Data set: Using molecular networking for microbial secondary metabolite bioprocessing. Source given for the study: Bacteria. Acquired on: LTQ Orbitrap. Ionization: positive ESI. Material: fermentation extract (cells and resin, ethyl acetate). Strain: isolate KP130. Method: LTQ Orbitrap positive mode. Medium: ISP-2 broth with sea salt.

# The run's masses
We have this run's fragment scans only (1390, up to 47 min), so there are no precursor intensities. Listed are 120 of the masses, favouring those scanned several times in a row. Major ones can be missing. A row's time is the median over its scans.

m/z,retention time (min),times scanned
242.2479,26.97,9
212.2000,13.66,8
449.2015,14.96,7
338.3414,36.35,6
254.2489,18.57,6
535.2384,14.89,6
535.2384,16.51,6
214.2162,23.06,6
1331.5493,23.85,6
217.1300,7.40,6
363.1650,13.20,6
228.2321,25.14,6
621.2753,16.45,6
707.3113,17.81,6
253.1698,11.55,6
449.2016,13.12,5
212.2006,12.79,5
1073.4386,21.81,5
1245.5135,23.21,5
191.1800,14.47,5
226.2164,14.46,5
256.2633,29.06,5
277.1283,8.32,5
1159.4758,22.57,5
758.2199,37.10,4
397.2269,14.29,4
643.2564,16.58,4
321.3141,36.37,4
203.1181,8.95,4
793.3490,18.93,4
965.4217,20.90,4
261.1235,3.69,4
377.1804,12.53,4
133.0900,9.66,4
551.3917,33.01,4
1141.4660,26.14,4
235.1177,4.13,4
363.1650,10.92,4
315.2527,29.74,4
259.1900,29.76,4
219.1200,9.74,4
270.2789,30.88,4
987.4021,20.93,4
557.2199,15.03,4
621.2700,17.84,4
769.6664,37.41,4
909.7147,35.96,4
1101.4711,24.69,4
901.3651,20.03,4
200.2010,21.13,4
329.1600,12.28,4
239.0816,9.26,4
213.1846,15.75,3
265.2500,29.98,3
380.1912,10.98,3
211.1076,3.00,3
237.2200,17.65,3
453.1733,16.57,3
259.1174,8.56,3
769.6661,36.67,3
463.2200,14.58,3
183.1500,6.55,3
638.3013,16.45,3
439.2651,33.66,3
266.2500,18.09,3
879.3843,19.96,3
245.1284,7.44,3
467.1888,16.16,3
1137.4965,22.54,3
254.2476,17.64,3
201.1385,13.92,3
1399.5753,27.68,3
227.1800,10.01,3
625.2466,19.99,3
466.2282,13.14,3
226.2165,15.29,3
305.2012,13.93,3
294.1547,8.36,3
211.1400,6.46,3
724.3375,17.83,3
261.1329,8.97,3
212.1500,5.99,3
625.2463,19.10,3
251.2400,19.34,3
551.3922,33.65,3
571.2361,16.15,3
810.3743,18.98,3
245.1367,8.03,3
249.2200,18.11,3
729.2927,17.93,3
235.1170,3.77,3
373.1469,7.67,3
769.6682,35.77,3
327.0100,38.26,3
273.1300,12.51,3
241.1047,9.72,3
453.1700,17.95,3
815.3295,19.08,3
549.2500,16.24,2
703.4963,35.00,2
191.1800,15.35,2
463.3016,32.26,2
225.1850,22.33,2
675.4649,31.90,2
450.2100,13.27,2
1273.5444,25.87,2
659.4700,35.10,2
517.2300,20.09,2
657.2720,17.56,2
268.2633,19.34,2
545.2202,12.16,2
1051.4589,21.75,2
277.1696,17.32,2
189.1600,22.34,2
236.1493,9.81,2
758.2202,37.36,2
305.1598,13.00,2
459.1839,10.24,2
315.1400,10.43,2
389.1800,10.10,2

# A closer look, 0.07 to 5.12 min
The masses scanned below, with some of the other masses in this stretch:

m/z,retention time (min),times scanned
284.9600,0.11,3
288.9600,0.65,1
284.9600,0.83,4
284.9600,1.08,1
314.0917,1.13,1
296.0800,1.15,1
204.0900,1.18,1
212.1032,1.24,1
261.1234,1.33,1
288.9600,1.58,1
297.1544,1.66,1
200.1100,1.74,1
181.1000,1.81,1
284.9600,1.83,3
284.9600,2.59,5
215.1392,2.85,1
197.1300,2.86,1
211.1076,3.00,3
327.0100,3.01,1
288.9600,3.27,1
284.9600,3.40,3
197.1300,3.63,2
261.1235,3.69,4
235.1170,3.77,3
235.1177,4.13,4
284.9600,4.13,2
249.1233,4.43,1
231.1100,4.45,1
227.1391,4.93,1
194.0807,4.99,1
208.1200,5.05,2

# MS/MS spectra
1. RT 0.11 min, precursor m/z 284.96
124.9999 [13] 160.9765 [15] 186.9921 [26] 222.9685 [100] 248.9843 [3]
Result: Neutral formula C6H12Cl3O4P ([M+H]+); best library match Tris(2-chloroethyl) phosphate, SMILES O=P(OCCCl)(OCCCl)OCCCl.

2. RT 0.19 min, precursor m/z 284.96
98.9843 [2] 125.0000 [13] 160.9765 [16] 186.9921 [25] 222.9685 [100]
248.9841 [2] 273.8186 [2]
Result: Level 2: Tris(2-chloroethyl) phosphate | C6H12Cl3O4P | [M+H]+ | O=P(OCCCl)(OCCCl)OCCCl. Compound class: Organic acids and derivatives > Organic phosphoric acids and derivatives.

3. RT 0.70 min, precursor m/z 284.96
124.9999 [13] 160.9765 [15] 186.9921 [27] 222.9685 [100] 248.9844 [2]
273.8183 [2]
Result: Tris(2-chloroethyl) phosphate, C6H12Cl3O4P, [M+H]+, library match (level 2). SMILES O=P(OCCCl)(OCCCl)OCCCl No standard was run, so an isomer is possible. Compound class: Organic acids and derivatives / Organic phosphoric acids and derivatives.

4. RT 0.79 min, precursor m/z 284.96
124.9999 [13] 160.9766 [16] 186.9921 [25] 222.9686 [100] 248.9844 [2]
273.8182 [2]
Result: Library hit: Tris(2-chloroethyl) phosphate; C6H12Cl3O4P; [M+H]+; C(Cl)COP(=O)(OCCCl)OCCCl.

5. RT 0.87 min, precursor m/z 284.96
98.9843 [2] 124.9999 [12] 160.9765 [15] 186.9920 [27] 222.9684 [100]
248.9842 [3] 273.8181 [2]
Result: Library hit: Tris(2-chloroethyl) phosphate; C6H12Cl3O4P; [M+H]+; O=P(OCCCl)(OCCCl)OCCCl.

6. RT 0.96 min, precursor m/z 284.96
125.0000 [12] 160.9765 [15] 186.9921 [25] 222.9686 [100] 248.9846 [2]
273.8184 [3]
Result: Level 2: Tris(2-chloroethyl) phosphate | C6H12Cl3O4P | [M+H]+ | O=P(OCCCl)(OCCCl)OCCCl Isomers are not excluded. Belongs to Organic phosphoric acids and derivatives.

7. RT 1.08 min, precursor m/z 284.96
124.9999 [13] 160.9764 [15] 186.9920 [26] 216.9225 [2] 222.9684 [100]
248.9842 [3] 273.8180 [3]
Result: Neutral formula C6H12Cl3O4P ([M+H]+); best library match Tris(2-chloroethyl) phosphate, SMILES O(CCCl)P(=O)(OCCCl)OCCCl. Compound class: Organic phosphoric acids and derivatives.

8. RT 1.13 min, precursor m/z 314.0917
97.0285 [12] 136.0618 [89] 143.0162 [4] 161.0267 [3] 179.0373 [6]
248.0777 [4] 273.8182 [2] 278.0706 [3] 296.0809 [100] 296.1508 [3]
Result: Low-mass fragments fit 136.0618 C5H6N5+, 97.0285 C5H5O2+. Possible markers: 136.0618 (protonated adenine). No confident formula. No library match.

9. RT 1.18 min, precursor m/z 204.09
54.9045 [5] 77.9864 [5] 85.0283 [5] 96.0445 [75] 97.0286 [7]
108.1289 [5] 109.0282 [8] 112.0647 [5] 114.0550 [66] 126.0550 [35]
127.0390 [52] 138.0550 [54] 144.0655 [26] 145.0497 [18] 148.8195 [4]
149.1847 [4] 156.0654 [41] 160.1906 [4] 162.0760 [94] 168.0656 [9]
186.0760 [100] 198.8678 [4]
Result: Low-mass fragments fit 138.0550 C7H8NO2+, 96.0445 C5H6NO+. No confident formula. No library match.

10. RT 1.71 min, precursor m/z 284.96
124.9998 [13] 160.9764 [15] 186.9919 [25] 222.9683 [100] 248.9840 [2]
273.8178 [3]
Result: C6H12Cl3O4P, seen as [M+H]+. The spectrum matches Tris(2-chloroethyl) phosphate, O=P(OCCCl)(OCCCl)OCCCl (MSI level 2). Class: Organic acids and derivatives / Organic phosphoric acids and derivatives.

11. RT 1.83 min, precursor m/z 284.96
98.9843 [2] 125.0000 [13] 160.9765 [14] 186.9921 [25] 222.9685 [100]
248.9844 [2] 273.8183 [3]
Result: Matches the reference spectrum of Tris(2-chloroethyl) phosphate. Formula C6H12Cl3O4P, ion [M+H]+, structure O=P(OCCCl)(OCCCl)OCCCl. (Organic acids and derivatives / Organic phosphoric acids and derivatives)

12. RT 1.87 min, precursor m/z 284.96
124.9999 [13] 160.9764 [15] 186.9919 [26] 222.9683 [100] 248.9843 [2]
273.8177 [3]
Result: Putatively Tris(2-chloroethyl) phosphate (C6H12Cl3O4P, [M+H]+): O=P(OCCCl)(OCCCl)OCCCl. Compound class: Organic acids and derivatives / Organic phosphoric acids and derivatives.

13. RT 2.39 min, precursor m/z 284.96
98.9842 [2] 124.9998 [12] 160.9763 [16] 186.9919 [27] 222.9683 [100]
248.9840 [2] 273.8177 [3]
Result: Tris(2-chloroethyl) phosphate, C6H12Cl3O4P, [M+H]+, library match (level 2). SMILES O=P(OCCCl)(OCCCl)OCCCl

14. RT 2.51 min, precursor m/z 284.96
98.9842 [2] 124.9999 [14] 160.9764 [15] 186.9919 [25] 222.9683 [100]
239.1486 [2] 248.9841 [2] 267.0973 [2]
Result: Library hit: Tris(2-chloroethyl) phosphate; C6H12Cl3O4P; [M+H]+; O=P(OCCCl)(OCCCl)OCCCl. Isomers are not excluded.

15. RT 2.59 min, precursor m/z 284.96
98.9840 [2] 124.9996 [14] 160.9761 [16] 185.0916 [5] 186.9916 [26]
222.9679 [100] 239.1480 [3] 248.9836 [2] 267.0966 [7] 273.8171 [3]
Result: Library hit: Tris(2-chloroethyl) phosphate; C6H12Cl3O4P; [M+H]+; O=P(OCCCl)(OCCCl)OCCCl.

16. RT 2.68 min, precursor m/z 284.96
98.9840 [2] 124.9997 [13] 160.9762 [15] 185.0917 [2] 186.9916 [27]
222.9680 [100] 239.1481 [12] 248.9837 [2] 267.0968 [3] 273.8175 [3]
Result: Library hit: Tris(2-chloroethyl) phosphate; C6H12Cl3O4P; [M+H]+; O=P(OCCCl)(OCCCl)OCCCl.

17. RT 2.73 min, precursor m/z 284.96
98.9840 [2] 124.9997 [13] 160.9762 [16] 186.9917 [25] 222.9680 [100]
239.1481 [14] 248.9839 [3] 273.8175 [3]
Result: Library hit: Tris(2-chloroethyl) phosphate; C6H12Cl3O4P; [M+H]+; O=P(OCCCl)(OCCCl)OCCCl. Class: Organic acids and derivatives / Organic phosphoric acids and derivatives.

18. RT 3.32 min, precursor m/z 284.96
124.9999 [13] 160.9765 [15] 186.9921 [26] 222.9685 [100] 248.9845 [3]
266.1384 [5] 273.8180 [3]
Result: [M+H]+ of Tris(2-chloroethyl) phosphate (C6H12Cl3O4P); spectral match. O=P(OCCCl)(OCCCl)OCCCl. (Organic acids and derivatives > Organic phosphoric acids and derivatives)

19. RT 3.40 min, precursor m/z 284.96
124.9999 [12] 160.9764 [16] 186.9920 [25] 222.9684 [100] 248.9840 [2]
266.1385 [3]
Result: Level 2: Tris(2-chloroethyl) phosphate | C6H12Cl3O4P | [M+H]+ | O=P(OCCCl)(OCCCl)OCCCl

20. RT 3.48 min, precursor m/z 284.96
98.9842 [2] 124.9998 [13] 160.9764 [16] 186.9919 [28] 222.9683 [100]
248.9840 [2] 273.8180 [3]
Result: Level 2: Tris(2-chloroethyl) phosphate | C6H12Cl3O4P | [M+H]+ | O=P(OCCCl)(OCCCl)OCCCl Stereochemistry is not determined.

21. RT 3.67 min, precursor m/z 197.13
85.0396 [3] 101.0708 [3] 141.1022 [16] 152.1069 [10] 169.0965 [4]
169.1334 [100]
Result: Low-mass fragments fit 169.1334 C9H17N2O+, 152.1069 C9H14NO+, 141.1022 C7H13N2O+. No confident formula. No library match.

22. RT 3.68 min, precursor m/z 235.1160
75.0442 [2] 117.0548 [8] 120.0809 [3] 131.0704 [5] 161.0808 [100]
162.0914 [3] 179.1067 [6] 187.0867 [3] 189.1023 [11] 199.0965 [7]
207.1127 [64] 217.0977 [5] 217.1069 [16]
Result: Low-mass fragments fit 161.0808 C7H13O4+, 117.0548 C5H9O3+. No confident formula. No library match.

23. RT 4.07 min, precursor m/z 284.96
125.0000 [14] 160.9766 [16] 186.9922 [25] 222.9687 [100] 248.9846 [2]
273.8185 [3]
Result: Putatively Tris(2-chloroethyl) phosphate (C6H12Cl3O4P, [M+H]+): C(Cl)COP(=O)(OCCCl)OCCCl A positional isomer or stereoisomer could give the same spectrum. Compound class: Organic phosphoric acids and derivatives.

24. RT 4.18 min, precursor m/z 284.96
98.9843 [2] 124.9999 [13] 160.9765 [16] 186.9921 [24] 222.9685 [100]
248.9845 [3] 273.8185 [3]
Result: Level 2: Tris(2-chloroethyl) phosphate | C6H12Cl3O4P | [M+H]+ | O=P(OCCCl)(OCCCl)OCCCl. (Organic acids and derivatives > Organic phosphoric acids and derivatives)

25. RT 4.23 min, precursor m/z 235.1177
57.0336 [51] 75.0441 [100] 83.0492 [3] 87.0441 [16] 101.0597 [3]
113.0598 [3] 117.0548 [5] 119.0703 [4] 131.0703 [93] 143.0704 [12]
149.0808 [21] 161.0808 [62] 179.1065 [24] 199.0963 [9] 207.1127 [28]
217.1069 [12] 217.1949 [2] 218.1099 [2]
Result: Low-mass fragments fit 161.0808 C7H13O4+, 149.0808 C6H13O4+, 131.0703 C6H11O3+, 75.0441 C3H7O2+, 57.0336 C3H5O+. No confident formula. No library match.

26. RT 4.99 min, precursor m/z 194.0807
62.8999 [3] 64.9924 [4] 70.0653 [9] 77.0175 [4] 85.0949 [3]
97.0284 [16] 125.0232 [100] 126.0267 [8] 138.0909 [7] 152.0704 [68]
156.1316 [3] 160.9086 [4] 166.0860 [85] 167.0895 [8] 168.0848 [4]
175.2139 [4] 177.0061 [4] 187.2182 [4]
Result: Low-mass fragments fit 152.0704 C8H10NO2+, 138.0909 C8H12NO+, 125.0232 C6H5O3+, 97.0284 C5H5O2+, 70.0653 C4H8N+. No confident formula. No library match.

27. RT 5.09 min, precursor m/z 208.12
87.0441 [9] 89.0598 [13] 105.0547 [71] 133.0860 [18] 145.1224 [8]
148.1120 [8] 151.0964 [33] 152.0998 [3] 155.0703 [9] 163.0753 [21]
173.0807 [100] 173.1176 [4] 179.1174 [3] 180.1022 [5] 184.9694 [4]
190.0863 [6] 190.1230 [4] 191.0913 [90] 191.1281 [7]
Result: Low-mass fragments fit 148.1120 C10H14N+, 145.1224 C8H17O2+, 133.0860 C6H13O3+, 105.0547 C4H9O3+, 89.0598 C4H9O2+. Possible markers: 133.0860 (polyethylene glycol unit). No confident formula. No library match.

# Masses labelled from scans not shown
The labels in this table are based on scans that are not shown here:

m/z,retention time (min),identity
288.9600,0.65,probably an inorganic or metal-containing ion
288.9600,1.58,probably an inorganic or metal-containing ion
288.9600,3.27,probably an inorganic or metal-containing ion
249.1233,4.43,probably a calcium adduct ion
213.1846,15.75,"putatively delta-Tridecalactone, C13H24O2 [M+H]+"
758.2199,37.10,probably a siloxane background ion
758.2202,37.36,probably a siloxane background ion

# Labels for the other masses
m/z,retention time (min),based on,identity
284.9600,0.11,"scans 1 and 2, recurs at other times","putatively Tris(2-chloroethyl) phosphate, C6H12Cl3O4P [M+H]+, usually a lab contaminant (perhaps background, or a peak's tail)"
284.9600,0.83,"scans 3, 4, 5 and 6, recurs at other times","putatively Tris(2-chloroethyl) phosphate, C6H12Cl3O4P [M+H]+, usually a lab contaminant (perhaps background, or a peak's tail)"
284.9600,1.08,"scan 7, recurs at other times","putatively Tris(2-chloroethyl) phosphate, C6H12Cl3O4P [M+H]+, usually a lab contaminant (perhaps background, or a peak's tail)"
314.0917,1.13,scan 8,not assigned
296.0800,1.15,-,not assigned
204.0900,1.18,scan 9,not assigned
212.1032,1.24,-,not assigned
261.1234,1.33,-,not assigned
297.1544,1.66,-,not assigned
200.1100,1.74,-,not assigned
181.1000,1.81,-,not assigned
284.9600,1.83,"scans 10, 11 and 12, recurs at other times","putatively Tris(2-chloroethyl) phosphate, C6H12Cl3O4P [M+H]+, usually a lab contaminant (perhaps background, or a peak's tail)"
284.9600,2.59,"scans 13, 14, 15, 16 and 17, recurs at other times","putatively Tris(2-chloroethyl) phosphate, C6H12Cl3O4P [M+H]+, usually a lab contaminant (perhaps background, or a peak's tail)"
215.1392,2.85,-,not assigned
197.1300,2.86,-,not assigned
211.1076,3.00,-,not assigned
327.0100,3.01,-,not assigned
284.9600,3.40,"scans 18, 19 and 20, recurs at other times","putatively Tris(2-chloroethyl) phosphate, C6H12Cl3O4P [M+H]+, usually a lab contaminant (perhaps background, or a peak's tail)"
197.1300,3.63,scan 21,not assigned
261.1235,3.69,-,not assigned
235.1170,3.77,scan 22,not assigned
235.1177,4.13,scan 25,not assigned
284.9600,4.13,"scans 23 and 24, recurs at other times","putatively Tris(2-chloroethyl) phosphate, C6H12Cl3O4P [M+H]+, usually a lab contaminant (perhaps background, or a peak's tail)"
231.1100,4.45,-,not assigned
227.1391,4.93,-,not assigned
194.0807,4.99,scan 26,not assigned
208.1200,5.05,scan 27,not assigned
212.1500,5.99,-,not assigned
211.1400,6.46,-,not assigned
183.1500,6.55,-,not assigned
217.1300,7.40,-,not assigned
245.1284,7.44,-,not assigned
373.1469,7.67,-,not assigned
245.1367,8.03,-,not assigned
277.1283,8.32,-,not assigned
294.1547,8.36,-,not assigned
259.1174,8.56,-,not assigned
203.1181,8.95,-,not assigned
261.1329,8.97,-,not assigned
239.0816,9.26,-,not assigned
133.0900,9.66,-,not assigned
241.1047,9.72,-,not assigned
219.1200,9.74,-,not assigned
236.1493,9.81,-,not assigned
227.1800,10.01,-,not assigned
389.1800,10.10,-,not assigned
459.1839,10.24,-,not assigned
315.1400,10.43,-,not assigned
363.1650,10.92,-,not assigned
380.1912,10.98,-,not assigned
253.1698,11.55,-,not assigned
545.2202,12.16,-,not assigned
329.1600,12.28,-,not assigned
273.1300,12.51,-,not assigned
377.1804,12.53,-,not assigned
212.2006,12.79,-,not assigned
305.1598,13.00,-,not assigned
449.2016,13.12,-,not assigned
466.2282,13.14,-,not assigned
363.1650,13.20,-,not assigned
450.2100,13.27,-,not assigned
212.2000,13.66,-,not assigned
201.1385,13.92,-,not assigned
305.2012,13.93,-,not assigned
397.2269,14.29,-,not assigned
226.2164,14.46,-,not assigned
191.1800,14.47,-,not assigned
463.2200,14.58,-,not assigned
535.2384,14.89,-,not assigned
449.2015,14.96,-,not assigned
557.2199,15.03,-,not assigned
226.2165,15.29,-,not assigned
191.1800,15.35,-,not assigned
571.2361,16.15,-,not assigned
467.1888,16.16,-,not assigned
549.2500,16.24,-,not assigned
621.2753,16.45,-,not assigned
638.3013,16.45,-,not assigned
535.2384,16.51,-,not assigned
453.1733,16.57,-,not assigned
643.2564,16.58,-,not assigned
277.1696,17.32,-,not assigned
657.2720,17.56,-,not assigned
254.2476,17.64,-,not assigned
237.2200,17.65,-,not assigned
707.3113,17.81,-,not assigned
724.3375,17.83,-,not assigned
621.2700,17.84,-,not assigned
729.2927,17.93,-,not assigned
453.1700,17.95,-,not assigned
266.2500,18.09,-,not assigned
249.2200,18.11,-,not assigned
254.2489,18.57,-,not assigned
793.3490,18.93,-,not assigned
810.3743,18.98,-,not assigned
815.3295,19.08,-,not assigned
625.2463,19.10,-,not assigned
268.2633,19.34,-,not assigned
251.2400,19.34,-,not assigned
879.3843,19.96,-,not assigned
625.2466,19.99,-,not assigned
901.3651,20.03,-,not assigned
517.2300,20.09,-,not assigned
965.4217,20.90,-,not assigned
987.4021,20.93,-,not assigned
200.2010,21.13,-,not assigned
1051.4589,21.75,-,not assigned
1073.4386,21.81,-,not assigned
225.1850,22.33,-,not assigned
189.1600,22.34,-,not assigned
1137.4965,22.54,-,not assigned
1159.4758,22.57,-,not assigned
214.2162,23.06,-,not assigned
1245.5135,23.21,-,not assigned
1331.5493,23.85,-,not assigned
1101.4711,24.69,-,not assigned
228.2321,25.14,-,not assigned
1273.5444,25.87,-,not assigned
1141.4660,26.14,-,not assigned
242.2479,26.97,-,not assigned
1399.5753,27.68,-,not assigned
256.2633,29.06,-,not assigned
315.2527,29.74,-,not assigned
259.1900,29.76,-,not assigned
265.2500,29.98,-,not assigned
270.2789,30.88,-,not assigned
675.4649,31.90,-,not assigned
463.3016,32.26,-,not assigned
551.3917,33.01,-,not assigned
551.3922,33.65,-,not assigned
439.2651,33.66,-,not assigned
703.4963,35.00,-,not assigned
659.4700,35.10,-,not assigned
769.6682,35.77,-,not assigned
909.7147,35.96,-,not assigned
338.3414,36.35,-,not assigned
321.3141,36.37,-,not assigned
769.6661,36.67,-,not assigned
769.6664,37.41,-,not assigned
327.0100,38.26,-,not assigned